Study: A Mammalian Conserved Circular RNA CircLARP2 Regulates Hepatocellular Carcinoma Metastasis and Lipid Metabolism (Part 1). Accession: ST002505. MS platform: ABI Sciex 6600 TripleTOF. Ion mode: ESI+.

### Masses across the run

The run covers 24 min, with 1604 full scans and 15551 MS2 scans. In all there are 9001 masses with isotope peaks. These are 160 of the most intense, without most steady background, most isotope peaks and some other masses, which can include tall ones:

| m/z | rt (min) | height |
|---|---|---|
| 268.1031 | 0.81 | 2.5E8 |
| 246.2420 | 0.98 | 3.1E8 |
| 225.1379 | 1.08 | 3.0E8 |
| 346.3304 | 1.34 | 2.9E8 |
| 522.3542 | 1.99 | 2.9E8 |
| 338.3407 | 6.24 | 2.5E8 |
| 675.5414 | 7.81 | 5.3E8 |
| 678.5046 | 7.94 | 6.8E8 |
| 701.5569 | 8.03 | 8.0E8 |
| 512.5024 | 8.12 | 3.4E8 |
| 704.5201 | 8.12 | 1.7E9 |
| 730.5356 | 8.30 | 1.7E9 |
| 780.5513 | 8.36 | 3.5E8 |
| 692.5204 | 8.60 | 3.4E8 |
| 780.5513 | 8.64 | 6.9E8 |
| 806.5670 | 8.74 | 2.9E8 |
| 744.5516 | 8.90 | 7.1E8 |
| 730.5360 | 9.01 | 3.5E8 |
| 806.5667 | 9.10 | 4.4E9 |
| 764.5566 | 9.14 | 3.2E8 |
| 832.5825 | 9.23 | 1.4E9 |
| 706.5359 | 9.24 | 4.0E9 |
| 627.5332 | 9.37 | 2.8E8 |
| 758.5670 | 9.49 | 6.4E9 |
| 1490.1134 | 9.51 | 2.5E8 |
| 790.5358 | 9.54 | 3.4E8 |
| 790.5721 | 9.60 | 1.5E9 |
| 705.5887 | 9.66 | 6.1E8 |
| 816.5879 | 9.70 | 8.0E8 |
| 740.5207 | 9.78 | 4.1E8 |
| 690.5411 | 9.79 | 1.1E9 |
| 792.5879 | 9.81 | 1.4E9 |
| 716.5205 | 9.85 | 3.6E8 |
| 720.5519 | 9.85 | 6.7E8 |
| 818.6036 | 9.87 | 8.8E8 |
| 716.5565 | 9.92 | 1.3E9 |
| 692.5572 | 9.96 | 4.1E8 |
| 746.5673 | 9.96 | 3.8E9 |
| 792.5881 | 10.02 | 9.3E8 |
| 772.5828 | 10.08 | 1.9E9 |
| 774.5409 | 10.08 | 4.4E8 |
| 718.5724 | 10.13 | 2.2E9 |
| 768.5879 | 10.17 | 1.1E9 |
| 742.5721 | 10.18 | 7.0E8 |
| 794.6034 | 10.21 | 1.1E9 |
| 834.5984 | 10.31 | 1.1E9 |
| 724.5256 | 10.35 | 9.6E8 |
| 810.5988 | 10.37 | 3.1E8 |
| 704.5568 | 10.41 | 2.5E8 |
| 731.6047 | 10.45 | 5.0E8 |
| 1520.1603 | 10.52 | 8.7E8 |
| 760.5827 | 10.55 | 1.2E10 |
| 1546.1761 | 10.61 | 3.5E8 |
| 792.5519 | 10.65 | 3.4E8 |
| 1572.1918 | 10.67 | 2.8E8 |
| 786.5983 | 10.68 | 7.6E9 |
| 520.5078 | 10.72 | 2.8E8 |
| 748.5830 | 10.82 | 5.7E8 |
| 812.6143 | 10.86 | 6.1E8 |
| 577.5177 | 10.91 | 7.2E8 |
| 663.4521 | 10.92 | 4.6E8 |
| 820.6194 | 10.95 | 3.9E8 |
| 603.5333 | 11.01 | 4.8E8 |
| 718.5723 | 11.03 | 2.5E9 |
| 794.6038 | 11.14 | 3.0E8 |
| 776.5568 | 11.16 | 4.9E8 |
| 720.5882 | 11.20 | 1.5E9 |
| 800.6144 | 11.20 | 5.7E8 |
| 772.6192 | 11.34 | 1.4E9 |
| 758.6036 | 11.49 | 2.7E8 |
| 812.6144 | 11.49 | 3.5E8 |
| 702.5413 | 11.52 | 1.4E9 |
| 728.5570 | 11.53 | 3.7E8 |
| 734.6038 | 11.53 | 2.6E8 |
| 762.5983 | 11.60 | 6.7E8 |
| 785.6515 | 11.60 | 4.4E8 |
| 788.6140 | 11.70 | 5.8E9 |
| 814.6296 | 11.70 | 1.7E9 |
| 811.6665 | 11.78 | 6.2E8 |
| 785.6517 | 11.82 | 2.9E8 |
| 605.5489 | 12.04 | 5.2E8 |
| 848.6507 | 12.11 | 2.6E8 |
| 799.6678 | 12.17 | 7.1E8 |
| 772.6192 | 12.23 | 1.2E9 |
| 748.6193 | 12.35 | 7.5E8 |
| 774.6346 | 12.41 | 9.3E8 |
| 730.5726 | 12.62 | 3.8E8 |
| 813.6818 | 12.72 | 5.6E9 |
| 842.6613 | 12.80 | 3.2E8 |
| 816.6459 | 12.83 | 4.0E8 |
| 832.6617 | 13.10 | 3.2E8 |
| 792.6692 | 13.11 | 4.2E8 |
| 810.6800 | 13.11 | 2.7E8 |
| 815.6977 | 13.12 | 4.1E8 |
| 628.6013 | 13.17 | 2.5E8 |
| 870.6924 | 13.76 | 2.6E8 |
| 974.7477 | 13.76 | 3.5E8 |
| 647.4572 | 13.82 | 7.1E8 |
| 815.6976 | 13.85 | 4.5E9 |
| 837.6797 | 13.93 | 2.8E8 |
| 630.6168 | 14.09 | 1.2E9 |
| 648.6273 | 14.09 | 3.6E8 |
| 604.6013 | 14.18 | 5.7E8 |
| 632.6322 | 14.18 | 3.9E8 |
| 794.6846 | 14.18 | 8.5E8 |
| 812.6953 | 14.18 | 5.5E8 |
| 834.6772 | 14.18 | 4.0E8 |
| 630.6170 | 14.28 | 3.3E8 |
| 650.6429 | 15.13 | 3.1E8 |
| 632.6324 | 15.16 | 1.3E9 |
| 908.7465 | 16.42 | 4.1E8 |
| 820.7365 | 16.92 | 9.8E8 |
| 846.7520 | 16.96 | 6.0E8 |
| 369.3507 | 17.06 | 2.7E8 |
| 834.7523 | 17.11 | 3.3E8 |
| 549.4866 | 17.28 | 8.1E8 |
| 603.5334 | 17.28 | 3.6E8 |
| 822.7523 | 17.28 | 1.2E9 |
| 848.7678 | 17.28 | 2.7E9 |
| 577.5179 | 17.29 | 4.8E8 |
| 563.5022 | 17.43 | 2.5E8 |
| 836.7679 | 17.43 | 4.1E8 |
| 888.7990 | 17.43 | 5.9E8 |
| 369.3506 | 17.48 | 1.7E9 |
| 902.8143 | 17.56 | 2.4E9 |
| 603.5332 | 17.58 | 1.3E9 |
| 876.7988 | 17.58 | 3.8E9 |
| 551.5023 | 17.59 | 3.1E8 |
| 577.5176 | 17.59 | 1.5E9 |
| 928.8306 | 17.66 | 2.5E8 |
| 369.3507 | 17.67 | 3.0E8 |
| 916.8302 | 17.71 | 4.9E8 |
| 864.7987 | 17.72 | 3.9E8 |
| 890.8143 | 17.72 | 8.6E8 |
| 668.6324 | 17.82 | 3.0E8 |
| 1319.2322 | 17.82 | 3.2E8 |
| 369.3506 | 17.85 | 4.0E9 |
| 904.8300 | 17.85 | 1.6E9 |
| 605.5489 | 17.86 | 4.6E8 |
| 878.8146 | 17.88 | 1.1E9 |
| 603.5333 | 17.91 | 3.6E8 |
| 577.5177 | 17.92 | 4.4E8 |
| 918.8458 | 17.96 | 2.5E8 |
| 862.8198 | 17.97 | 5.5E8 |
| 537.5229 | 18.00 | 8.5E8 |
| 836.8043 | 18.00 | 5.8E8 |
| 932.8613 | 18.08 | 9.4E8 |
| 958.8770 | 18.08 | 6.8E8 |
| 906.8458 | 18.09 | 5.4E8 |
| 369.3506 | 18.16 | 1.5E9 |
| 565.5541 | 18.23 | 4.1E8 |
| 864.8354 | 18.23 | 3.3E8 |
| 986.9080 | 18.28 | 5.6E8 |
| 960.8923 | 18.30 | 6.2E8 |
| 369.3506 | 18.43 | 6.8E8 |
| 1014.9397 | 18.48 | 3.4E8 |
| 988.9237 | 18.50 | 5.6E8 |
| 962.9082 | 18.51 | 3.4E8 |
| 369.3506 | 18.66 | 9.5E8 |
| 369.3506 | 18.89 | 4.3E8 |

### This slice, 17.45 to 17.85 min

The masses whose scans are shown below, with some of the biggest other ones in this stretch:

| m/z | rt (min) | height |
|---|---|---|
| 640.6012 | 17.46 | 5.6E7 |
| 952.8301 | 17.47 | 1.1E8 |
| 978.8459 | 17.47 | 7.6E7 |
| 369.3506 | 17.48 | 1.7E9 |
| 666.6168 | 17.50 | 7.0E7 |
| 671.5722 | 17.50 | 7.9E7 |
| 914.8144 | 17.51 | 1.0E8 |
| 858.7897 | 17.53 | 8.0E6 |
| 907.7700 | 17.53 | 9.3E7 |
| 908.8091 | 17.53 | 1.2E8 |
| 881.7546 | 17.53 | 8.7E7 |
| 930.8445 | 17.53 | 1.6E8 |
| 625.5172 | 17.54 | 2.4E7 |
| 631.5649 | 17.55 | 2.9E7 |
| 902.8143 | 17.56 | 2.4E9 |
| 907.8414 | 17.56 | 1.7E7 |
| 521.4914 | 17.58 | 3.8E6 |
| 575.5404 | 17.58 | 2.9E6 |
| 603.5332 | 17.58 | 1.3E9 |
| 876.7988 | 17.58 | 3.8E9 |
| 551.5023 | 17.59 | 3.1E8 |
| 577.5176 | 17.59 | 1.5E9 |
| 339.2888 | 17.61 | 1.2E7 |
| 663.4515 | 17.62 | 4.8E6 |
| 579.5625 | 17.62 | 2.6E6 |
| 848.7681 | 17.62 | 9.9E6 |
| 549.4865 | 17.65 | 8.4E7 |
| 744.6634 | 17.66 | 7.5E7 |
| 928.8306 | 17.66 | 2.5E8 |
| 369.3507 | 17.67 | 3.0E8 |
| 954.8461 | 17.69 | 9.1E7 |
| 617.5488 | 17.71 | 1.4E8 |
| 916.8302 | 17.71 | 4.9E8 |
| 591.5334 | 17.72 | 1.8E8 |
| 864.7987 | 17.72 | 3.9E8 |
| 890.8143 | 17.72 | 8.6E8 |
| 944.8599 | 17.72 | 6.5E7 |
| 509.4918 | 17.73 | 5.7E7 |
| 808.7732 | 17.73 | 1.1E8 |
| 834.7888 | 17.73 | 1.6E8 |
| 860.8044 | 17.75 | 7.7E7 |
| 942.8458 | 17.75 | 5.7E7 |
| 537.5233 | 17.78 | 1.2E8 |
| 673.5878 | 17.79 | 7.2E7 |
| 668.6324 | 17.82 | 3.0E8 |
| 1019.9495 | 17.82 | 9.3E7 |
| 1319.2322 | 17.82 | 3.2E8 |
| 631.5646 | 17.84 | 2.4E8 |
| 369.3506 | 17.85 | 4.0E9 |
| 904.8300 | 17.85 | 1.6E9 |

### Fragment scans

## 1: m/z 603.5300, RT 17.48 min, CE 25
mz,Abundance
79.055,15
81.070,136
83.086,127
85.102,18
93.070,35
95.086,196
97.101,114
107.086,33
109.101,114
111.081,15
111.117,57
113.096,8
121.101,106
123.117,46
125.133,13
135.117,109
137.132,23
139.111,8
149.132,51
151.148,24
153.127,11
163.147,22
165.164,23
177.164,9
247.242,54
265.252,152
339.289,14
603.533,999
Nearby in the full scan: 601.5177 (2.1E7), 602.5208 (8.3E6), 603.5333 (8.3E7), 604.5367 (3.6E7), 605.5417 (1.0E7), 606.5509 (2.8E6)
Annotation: Small ions: 165.164 C12H21+, 149.132 C11H17+, 137.132 C10H17+, 135.117 C10H15+, 125.133 C9H17+, 123.117 C9H15+, 121.101 C9H13+, 111.117 C8H15+, 111.081 C7H11O+, 109.101 C8H13+, 107.086 C8H11+, 97.101 C7H13+, 95.086 C7H11+, 93.070 C7H9+, 85.102 C6H13+, 83.086 C6H11+, 81.070 C6H9+, 79.055 C6H7+. Candidate ion formulas, none certain: C34H71N2O6+ 0.48. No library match.

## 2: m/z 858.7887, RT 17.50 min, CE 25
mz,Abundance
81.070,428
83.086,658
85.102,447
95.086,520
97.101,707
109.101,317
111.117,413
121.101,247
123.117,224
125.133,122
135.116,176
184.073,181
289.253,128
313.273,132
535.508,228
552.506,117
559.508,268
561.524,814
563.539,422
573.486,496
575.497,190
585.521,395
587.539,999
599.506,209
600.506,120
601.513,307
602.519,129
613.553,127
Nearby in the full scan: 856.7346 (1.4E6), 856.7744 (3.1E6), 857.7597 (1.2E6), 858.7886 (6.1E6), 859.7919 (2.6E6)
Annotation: Best ion formula, uncertain: C55H104NO5+.
Assigned peaks:
- m/z 81.070 C6H9+
- m/z 83.086 C6H11+
- m/z 85.102 C6H13+
- m/z 95.086 C7H11+
- m/z 97.101 C7H13+
- m/z 109.101 C8H13+
- m/z 111.117 C8H15+
- m/z 121.101 C9H13+
- m/z 123.117 C9H15+
- m/z 125.133 C9H17+
- m/z 135.116 C10H15+
- m/z 289.253 C20H33O+
- m/z 313.273 C19H37O3+
- m/z 535.508 C35H67O3+
- m/z 559.508 C37H67O3+
- m/z 561.524 C37H69O3+
- m/z 563.539 C37H71O3+
- m/z 573.486 C37H65O4+
- m/z 587.539 C39H71O3+

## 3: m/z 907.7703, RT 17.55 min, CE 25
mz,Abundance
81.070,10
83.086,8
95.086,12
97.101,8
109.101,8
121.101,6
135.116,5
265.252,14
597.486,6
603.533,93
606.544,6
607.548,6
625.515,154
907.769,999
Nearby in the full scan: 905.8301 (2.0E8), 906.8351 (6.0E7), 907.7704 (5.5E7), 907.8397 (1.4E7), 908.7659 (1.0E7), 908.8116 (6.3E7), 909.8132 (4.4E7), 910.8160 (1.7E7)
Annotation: The ion is C57H104NaO6+.

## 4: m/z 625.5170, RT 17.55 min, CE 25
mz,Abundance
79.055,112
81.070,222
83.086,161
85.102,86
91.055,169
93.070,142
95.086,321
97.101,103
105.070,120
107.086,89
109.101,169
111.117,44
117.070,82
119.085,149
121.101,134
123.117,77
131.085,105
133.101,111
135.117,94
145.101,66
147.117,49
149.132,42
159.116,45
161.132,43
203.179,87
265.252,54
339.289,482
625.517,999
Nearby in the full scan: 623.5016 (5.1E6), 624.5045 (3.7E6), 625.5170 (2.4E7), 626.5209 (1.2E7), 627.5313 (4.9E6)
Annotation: C41H69O4+; most likely C41H70O5 as [M+H-H2O]+. No structure assigned.
Assigned peaks:
- m/z 79.055 C6H7+
- m/z 81.070 C6H9+
- m/z 83.086 C6H11+
- m/z 85.102 C6H13+
- m/z 91.055 C7H7+
- m/z 93.070 C7H9+
- m/z 95.086 C7H11+
- m/z 97.101 C7H13+
- m/z 105.070 C8H9+
- m/z 107.086 C8H11+
- m/z 109.101 C8H13+
- m/z 111.117 C8H15+
- m/z 117.070 C9H9+
- m/z 119.085 C9H11+
- m/z 121.101 C9H13+
- m/z 123.117 C9H15+
- m/z 131.085 C10H11+
- m/z 133.101 C10H13+
- m/z 135.117 C10H15+
- m/z 145.101 C11H13+
- m/z 147.117 C11H15+
- m/z 149.132 C11H17+
- m/z 159.116 C12H15+
- m/z 161.132 C12H17+
- m/z 203.179 C15H23+
- m/z 339.289 C21H39O3+
- m/z 625.517 precursor

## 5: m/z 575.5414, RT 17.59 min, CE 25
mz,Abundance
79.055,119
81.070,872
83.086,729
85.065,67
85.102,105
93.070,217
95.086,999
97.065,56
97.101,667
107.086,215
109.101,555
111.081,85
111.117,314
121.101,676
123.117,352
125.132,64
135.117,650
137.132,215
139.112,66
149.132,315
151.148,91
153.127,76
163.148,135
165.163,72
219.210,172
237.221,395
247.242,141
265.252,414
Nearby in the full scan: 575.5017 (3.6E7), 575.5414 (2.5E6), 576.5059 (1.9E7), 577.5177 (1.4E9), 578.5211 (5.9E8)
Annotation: Best ion formula, uncertain: C38H71O3+. The spectrum may be mixed.
Assigned peaks:
- m/z 79.055 C6H7+
- m/z 81.070 C6H9+
- m/z 83.086 C6H11+
- m/z 85.065 C5H9O+
- m/z 85.102 C6H13+
- m/z 93.070 C7H9+
- m/z 95.086 C7H11+
- m/z 97.065 C6H9O+
- m/z 97.101 C7H13+
- m/z 107.086 C8H11+
- m/z 109.101 C8H13+
- m/z 111.081 C7H11O+
- m/z 111.117 C8H15+
- m/z 121.101 C9H13+
- m/z 123.117 C9H15+
- m/z 125.132 C9H17+
- m/z 135.117 C10H15+
- m/z 137.132 C10H17+
- m/z 139.112 C9H15O+
- m/z 149.132 C11H17+
- m/z 151.148 C11H19+
- m/z 153.127 C10H17O+
- m/z 163.148 C12H19+
- m/z 165.163 C12H21+
- m/z 219.210 C16H27+
- m/z 237.221 C16H29O+
- m/z 247.242 C18H31+
- m/z 265.252 C18H33O+

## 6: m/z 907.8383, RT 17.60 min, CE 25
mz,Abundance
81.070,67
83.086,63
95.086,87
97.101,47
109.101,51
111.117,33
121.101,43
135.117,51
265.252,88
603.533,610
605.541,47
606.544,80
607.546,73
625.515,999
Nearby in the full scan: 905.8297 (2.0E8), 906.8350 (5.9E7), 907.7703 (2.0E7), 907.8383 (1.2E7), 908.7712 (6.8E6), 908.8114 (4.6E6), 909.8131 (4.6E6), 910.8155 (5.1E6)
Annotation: Best ion formula, uncertain: C56H111N2O6+. Another ion of the same compound would help confirm this. The spectrum may be mixed.
Assigned peaks:
- m/z 81.070 C6H9+
- m/z 83.086 C6H11+
- m/z 95.086 C7H11+
- m/z 97.101 C7H13+
- m/z 109.101 C8H13+
- m/z 121.101 C9H13+
- m/z 135.117 C10H15+
- m/z 265.252 C18H33O+
- m/z 606.544 C38H72NO4+
- m/z 625.515 C36H69N2O6+

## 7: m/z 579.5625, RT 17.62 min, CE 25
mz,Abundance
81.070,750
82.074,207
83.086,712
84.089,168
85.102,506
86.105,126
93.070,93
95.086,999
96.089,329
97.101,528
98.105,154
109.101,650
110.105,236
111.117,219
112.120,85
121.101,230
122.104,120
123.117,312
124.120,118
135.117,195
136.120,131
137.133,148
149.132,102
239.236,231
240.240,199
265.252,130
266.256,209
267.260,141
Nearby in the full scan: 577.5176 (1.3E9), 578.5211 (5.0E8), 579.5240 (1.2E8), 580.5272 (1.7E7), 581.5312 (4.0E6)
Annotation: Small ions: 149.132 C11H17+, 137.133 C10H17+, 135.117 C10H15+, 123.117 C9H15+, 121.101 C9H13+, 111.117 C8H15+, 109.101 C8H13+, 97.101 C7H13+, 95.086 C7H11+, 93.070 C7H9+, 85.102 C6H13+, 83.086 C6H11+, 81.070 C6H9+. Formula: undetermined. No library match. The spectrum may be mixed.

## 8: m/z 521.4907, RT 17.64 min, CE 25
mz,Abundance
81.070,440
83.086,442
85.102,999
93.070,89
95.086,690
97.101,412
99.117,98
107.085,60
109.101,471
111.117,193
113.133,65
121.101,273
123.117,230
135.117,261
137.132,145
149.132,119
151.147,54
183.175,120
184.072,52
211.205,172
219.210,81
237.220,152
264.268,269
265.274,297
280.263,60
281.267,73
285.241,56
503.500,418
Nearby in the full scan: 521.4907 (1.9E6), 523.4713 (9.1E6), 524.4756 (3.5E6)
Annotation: Small ions: 149.132 C11H17+, 137.132 C10H17+, 135.117 C10H15+, 123.117 C9H15+, 121.101 C9H13+, 113.133 C8H17+, 111.117 C8H15+, 109.101 C8H13+, 107.085 C8H11+, 99.117 C7H15+, 97.101 C7H13+, 95.086 C7H11+, 93.070 C7H9+, 85.102 C6H13+, 83.086 C6H11+, 81.070 C6H9+. Candidate ion formulas, none certain: C34H65O3+ 0.42. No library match.

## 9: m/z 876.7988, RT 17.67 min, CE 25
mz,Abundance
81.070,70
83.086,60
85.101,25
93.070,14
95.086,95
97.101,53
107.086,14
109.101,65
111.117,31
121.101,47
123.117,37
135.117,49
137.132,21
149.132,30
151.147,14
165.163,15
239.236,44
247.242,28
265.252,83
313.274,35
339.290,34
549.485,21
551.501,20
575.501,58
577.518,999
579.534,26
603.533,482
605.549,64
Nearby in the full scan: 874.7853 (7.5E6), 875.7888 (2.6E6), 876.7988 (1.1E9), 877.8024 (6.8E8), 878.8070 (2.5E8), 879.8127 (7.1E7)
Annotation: Lipid: TG 52:2 (C55H102O6, [M+NH4]+). Only the total of carbons and double bonds is known.
Assigned peaks:
- m/z 81.070 C6H9+
- m/z 83.086 C6H11+
- m/z 95.086 C7H11+
- m/z 97.101 C7H13+
- m/z 109.101 C8H13+
- m/z 121.101 C9H13+
- m/z 135.117 C10H15+
- m/z 239.236 C16H31O+
- m/z 265.252 C18H33O+
- m/z 577.518 C37H69O4+
- m/z 605.549 C39H73O4+

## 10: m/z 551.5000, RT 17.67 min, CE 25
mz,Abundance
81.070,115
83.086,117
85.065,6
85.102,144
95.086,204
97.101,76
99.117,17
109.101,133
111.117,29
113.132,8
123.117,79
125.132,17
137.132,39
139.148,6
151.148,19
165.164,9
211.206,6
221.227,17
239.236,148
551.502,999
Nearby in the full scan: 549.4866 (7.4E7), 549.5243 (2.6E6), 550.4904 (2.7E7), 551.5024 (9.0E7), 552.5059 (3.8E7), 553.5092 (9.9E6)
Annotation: The ion is C35H67O4+.
Assigned peaks:
- m/z 81.070 C6H9+
- m/z 83.086 C6H11+
- m/z 85.102 C6H13+
- m/z 95.086 C7H11+
- m/z 97.101 C7H13+
- m/z 99.117 C7H15+
- m/z 109.101 C8H13+
- m/z 111.117 C8H15+
- m/z 123.117 C9H15+
- m/z 125.132 C9H17+
- m/z 137.132 C10H17+
- m/z 151.148 C11H19+
- m/z 165.164 C12H21+
- m/z 221.227 C16H29+
- m/z 239.236 C16H31O+
- m/z 551.502 precursor

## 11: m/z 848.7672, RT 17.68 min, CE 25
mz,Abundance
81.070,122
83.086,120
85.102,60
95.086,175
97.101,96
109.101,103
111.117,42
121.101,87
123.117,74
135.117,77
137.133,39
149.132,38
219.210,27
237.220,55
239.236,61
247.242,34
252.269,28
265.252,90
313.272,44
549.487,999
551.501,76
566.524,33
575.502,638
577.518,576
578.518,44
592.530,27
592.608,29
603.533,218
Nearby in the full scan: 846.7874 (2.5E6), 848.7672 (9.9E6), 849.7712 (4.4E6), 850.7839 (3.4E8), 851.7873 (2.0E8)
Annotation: [M+NH4]+ of TG 50:2, C53H98O6 (rule-based lipid annotation).
Assigned peaks:
- m/z 81.070 C6H9+
- m/z 83.086 C6H11+
- m/z 85.102 C6H13+
- m/z 95.086 C7H11+
- m/z 97.101 C7H13+
- m/z 109.101 C8H13+
- m/z 111.117 C8H15+
- m/z 121.101 C9H13+
- m/z 123.117 C9H15+
- m/z 135.117 C10H15+
- m/z 239.236 C16H31O+
- m/z 265.252 C18H33O+
- m/z 549.487 C35H65O4+
- m/z 575.502 C37H67O4+
- m/z 577.518 C37H69O4+
- m/z 603.533 C39H71O4+

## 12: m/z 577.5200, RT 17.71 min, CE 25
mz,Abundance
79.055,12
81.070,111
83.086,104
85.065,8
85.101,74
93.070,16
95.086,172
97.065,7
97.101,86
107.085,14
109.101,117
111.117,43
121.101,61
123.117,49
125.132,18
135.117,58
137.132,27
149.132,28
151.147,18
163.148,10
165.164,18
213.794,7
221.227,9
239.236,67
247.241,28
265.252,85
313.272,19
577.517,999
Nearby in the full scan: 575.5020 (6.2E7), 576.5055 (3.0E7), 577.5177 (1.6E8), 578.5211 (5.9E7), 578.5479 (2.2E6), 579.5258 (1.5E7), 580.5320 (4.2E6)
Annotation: Elutes with scan 9, which has this ion among its fragments, so it may be a piece broken off in the ion source. Going by this scan only: The ion is C37H69O4+.
Assigned peaks:
- m/z 79.055 C6H7+
- m/z 81.070 C6H9+
- m/z 83.086 C6H11+
- m/z 85.065 C5H9O+
- m/z 85.101 C6H13+
- m/z 93.070 C7H9+
- m/z 95.086 C7H11+
- m/z 97.101 C7H13+
- m/z 107.085 C8H11+
- m/z 109.101 C8H13+
- m/z 111.117 C8H15+
- m/z 121.101 C9H13+
- m/z 123.117 C9H15+
- m/z 125.132 C9H17+
- m/z 135.117 C10H15+
- m/z 137.132 C10H17+
- m/z 149.132 C11H17+
- m/z 151.147 C11H19+
- m/z 163.148 C12H19+
- m/z 165.164 C12H21+
- m/z 221.227 C16H29+
- m/z 239.236 C16H31O+
- m/z 247.241 C18H31+
- m/z 265.252 C18H33O+
- m/z 577.517 precursor

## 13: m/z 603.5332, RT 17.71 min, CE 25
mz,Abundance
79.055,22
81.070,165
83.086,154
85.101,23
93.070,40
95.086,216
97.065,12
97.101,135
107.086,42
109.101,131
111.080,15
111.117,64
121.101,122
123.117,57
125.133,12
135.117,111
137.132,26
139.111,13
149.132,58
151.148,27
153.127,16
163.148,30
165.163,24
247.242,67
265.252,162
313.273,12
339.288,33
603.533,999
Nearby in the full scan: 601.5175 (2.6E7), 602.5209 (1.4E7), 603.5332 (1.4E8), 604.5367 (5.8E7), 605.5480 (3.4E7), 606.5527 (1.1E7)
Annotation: The ion is C39H71O4+.
Assigned peaks:
- m/z 79.055 C6H7+
- m/z 81.070 C6H9+
- m/z 83.086 C6H11+
- m/z 85.101 C6H13+
- m/z 93.070 C7H9+
- m/z 95.086 C7H11+
- m/z 97.065 C6H9O+
- m/z 97.101 C7H13+
- m/z 107.086 C8H11+
- m/z 109.101 C8H13+
- m/z 111.080 C7H11O+
- m/z 111.117 C8H15+
- m/z 121.101 C9H13+
- m/z 123.117 C9H15+
- m/z 125.133 C9H17+
- m/z 135.117 C10H15+
- m/z 137.132 C10H17+
- m/z 139.111 C9H15O+
- m/z 149.132 C11H17+
- m/z 151.148 C11H19+
- m/z 153.127 C10H17O+
- m/z 163.148 C12H19+
- m/z 165.163 C12H21+
- m/z 247.242 C18H31+
- m/z 265.252 C18H33O+
- m/z 603.533 precursor

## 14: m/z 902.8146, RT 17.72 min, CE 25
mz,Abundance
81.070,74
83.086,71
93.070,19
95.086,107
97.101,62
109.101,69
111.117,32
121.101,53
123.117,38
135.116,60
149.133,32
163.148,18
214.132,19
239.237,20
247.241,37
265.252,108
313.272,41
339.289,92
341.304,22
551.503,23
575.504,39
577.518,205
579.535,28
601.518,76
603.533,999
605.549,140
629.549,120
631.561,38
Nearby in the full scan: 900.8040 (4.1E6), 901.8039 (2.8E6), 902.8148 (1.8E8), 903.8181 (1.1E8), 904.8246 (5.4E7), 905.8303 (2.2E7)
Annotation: triacylglycerol; TG 54:3; C57H104O6; [M+NH4]+. Only the total of carbons and double bonds is known.
Assigned peaks:
- m/z 81.070 C6H9+
- m/z 83.086 C6H11+
- m/z 95.086 C7H11+
- m/z 97.101 C7H13+
- m/z 109.101 C8H13+
- m/z 121.101 C9H13+
- m/z 135.116 C10H15+
- m/z 265.252 C18H33O+
- m/z 339.289 C21H39O3+
- m/z 577.518 C37H69O4+
- m/z 601.518 C39H69O4+
- m/z 603.533 C39H71O4+
- m/z 605.549 C39H73O4+
- m/z 629.549 C41H73O4+

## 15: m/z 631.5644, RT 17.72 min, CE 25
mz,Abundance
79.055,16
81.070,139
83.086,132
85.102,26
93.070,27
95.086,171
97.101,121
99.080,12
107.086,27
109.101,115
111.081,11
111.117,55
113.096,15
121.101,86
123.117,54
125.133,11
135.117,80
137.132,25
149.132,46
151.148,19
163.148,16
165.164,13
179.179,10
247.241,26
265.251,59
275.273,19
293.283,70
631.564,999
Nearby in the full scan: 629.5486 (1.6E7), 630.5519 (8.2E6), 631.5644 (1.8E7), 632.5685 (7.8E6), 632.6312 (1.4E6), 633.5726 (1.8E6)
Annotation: The ion is C41H75O4+.
Assigned peaks:
- m/z 79.055 C6H7+
- m/z 81.070 C6H9+
- m/z 83.086 C6H11+
- m/z 85.102 C6H13+
- m/z 93.070 C7H9+
- m/z 95.086 C7H11+
- m/z 97.101 C7H13+
- m/z 99.080 C6H11O+
- m/z 107.086 C8H11+
- m/z 109.101 C8H13+
- m/z 111.081 C7H11O+
- m/z 111.117 C8H15+
- m/z 113.096 C7H13O+
- m/z 121.101 C9H13+
- m/z 123.117 C9H15+
- m/z 125.133 C9H17+
- m/z 135.117 C10H15+
- m/z 137.132 C10H17+
- m/z 149.132 C11H17+
- m/z 151.148 C11H19+
- m/z 163.148 C12H19+
- m/z 165.164 C12H21+
- m/z 247.241 C18H31+
- m/z 275.273 C20H35+
- m/z 631.564 precursor

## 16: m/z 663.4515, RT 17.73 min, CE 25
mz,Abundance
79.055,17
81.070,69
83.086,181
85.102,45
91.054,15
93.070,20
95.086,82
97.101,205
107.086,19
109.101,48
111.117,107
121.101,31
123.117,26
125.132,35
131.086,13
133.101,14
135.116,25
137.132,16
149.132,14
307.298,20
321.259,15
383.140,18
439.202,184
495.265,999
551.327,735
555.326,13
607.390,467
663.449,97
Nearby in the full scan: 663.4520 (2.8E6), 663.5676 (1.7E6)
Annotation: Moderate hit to Tris(2,4-di-tert-butylphenyl)phosphate, C(C)(C)(C)c1cc(C(C)(C)C)ccc1OP(=O)(Oc1ccc(C(C)(C)C)cc1C(C)(C)C)Oc1ccc(C(C)(C)C)cc1C(C)(C)C; C42H63O4P as [M+H]+. The formula is firmer than the structure.
Assigned peaks:
- m/z 439.202 C26H32O4P+
- m/z 495.265 C30H40O4P+
- m/z 551.327 C34H48O4P+
- m/z 607.390 C38H56O4P+ (loss of C4H8)
- m/z 663.449 precursor

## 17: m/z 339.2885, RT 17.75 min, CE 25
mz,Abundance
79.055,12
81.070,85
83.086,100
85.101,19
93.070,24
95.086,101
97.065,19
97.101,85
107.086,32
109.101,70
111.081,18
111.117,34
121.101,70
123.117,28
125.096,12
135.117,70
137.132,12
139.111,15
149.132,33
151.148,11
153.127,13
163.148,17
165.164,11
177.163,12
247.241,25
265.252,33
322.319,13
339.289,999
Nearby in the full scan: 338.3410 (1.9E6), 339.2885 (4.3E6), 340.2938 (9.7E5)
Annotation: The ion is C21H39O3+. Possibly formed in the source.
Assigned peaks:
- m/z 79.055 C6H7+
- m/z 81.070 C6H9+
- m/z 83.086 C6H11+
- m/z 85.101 C6H13+
- m/z 93.070 C7H9+
- m/z 95.086 C7H11+
- m/z 97.065 C6H9O+
- m/z 97.101 C7H13+
- m/z 107.086 C8H11+
- m/z 109.101 C8H13+
- m/z 111.081 C7H11O+
- m/z 111.117 C8H15+
- m/z 121.101 C9H13+
- m/z 123.117 C9H15+
- m/z 125.096 C8H13O+
- m/z 135.117 C10H15+
- m/z 137.132 C10H17+
- m/z 139.111 C9H15O+
- m/z 149.132 C11H17+
- m/z 151.148 C11H19+
- m/z 153.127 C10H17O+
- m/z 163.148 C12H19+
- m/z 165.164 C12H21+
- m/z 177.163 C13H21+
- m/z 247.241 C18H31+ (loss of C3H8O3)
- m/z 265.252 C18H33O+ (loss of C3H6O2)
- m/z 339.289 precursor

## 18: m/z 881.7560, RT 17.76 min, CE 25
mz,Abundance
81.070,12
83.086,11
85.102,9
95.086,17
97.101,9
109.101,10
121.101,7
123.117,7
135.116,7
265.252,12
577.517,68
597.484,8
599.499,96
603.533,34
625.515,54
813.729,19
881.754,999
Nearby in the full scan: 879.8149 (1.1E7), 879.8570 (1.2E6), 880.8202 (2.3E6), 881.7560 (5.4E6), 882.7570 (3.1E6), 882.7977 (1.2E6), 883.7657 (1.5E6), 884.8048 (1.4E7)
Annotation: C55H102NaO6+; most likely C55H102O6 as [M+Na]+. No structure assigned.
Assigned peaks:
- m/z 81.070 C6H9+
- m/z 83.086 C6H11+
- m/z 85.102 C6H13+
- m/z 95.086 C7H11+
- m/z 97.101 C7H13+
- m/z 109.101 C8H13+
- m/z 121.101 C9H13+
- m/z 123.117 C9H15+
- m/z 135.116 C10H15+
- m/z 265.252 C18H33O+
- m/z 577.517 C35H70NaO4+
- m/z 597.484 C37H66NaO4+
- m/z 599.499 C37H68NaO4+
- m/z 813.729 C51H98NaO5+ (loss of C4H4O)
- m/z 881.754 precursor

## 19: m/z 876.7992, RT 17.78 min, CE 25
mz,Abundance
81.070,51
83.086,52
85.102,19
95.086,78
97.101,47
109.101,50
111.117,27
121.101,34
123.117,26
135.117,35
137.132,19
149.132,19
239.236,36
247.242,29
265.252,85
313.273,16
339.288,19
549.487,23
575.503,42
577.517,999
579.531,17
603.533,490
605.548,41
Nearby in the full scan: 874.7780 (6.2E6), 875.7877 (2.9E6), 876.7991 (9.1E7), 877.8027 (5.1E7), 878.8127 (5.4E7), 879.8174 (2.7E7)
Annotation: Appears at about the same time as scan 18, and the two masses fit one molecule, C55H102O6, as [M+Na]+ there and [M+NH4]+ here. Lipid: TG 52:2 (C55H102O6, [M+NH4]+).
Assigned peaks:
- m/z 81.070 C6H9+
- m/z 83.086 C6H11+
- m/z 95.086 C7H11+
- m/z 97.101 C7H13+
- m/z 109.101 C8H13+
- m/z 265.252 C18H33O+
- m/z 575.503 C37H67O4+
- m/z 603.533 C39H71O4+

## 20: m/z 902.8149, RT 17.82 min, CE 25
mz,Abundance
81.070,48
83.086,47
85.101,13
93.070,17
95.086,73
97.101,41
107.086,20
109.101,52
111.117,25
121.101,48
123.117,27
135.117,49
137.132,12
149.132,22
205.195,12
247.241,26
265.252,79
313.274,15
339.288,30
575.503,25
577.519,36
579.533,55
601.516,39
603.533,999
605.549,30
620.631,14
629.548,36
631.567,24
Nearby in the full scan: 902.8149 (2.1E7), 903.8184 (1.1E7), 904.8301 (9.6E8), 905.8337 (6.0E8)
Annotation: triacylglycerol; TG 54:3; C57H104O6; [M+NH4]+.
Assigned peaks:
- m/z 81.070 C6H9+
- m/z 83.086 C6H11+
- m/z 95.086 C7H11+
- m/z 97.101 C7H13+
- m/z 109.101 C8H13+
- m/z 121.101 C9H13+
- m/z 135.117 C10H15+
- m/z 265.252 C18H33O+
- m/z 603.533 C39H71O4+

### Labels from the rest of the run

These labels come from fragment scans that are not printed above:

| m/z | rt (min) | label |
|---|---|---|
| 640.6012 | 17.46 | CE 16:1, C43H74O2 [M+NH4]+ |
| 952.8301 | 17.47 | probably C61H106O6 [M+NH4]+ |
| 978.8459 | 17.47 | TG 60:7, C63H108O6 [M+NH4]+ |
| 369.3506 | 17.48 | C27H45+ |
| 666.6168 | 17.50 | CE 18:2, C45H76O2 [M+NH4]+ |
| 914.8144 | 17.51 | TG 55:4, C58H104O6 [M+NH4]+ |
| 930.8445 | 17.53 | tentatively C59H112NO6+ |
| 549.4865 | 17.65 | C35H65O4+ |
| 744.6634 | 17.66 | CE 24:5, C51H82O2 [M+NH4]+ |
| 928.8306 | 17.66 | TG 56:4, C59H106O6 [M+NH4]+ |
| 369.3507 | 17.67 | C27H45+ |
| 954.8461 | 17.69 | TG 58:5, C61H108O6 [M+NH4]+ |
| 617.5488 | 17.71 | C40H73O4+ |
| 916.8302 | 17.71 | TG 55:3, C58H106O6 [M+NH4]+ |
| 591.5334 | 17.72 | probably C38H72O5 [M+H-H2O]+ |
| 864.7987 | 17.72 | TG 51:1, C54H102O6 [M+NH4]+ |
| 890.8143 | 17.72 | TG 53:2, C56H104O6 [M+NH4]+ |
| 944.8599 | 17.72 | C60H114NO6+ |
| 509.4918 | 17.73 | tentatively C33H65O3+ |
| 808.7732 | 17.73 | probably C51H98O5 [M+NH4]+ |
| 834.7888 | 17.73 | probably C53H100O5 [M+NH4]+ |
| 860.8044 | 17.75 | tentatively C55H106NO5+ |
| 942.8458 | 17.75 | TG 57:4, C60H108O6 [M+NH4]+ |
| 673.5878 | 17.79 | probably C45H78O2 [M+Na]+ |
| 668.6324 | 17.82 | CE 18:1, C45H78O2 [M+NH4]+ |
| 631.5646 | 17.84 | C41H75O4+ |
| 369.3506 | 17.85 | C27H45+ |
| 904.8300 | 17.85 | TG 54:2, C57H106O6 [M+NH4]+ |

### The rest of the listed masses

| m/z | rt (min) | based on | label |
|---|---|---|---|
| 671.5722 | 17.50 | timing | probably [M+Na]+ of the molecule that gives 666.6168 (CE 18:2) |
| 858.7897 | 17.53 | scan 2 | tentatively C55H104NO5+ |
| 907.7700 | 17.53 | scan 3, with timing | probably [M+Na]+ of the molecule that gives 902.8143 (TG 54:3) |
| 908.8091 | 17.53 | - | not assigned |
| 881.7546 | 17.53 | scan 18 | probably C55H102O6 [M+Na]+ |
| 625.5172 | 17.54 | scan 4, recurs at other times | probably C41H70O5 [M+H-H2O]+ (perhaps background, or a peak's tail) |
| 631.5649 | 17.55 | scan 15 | C41H75O4+ |
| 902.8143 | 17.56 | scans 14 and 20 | TG 54:3, C57H104O6 [M+NH4]+ |
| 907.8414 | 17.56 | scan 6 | tentatively C56H111N2O6+ (the spectrum may be mixed) |
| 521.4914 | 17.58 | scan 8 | not assigned |
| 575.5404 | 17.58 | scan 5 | tentatively C38H71O3+ (the spectrum may be mixed) |
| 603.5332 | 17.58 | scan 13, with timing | C39H71O4+, probably an in-source fragment of the molecule that gives 902.8143 (TG 54:3) |
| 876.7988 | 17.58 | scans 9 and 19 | TG 52:2, C55H102O6 [M+NH4]+ |
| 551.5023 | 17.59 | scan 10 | C35H67O4+ |
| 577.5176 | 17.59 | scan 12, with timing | C37H69O4+, probably an in-source fragment of the molecule that gives 876.7988 (TG 52:2) |
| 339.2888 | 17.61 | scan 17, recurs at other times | C21H39O3+ (perhaps background, or a peak's tail) |
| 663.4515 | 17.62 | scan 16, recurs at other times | tentatively Tris(2,4-di-tert-butylphenyl)phosphate or an isomer, C42H63O4P [M+H]+, usually a lab contaminant (perhaps background, or a peak's tail) |
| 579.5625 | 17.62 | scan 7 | not assigned |
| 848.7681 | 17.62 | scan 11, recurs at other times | TG 50:2, C53H98O6 [M+NH4]+ (perhaps background, or a peak's tail) |
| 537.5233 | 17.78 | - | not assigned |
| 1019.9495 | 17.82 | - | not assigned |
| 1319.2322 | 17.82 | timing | probably [2M+NH4]+ of the molecule that gives 668.6324 (CE 18:1) |

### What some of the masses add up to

- At 17.50 min, 2 masses probably come from one molecule, CE 18:2 (C45H76O2): 666.6168 [M+NH4]+ and 671.5722 [M+Na]+.
- At 17.56 min, 3 masses probably come from one molecule, TG 54:3 (C57H104O6): 902.8143 [M+NH4]+, 907.7700 [M+Na]+ and 603.5332 fragment.
- At 17.58 min, 2 masses probably come from one molecule, TG 52:2 (C55H102O6): 876.7988 [M+NH4]+ and 577.5176 fragment.
- At 17.82 min, 2 masses probably come from one molecule, CE 18:1 (C45H78O2): 668.6324 [M+NH4]+ and 1319.2322 [2M+NH4]+.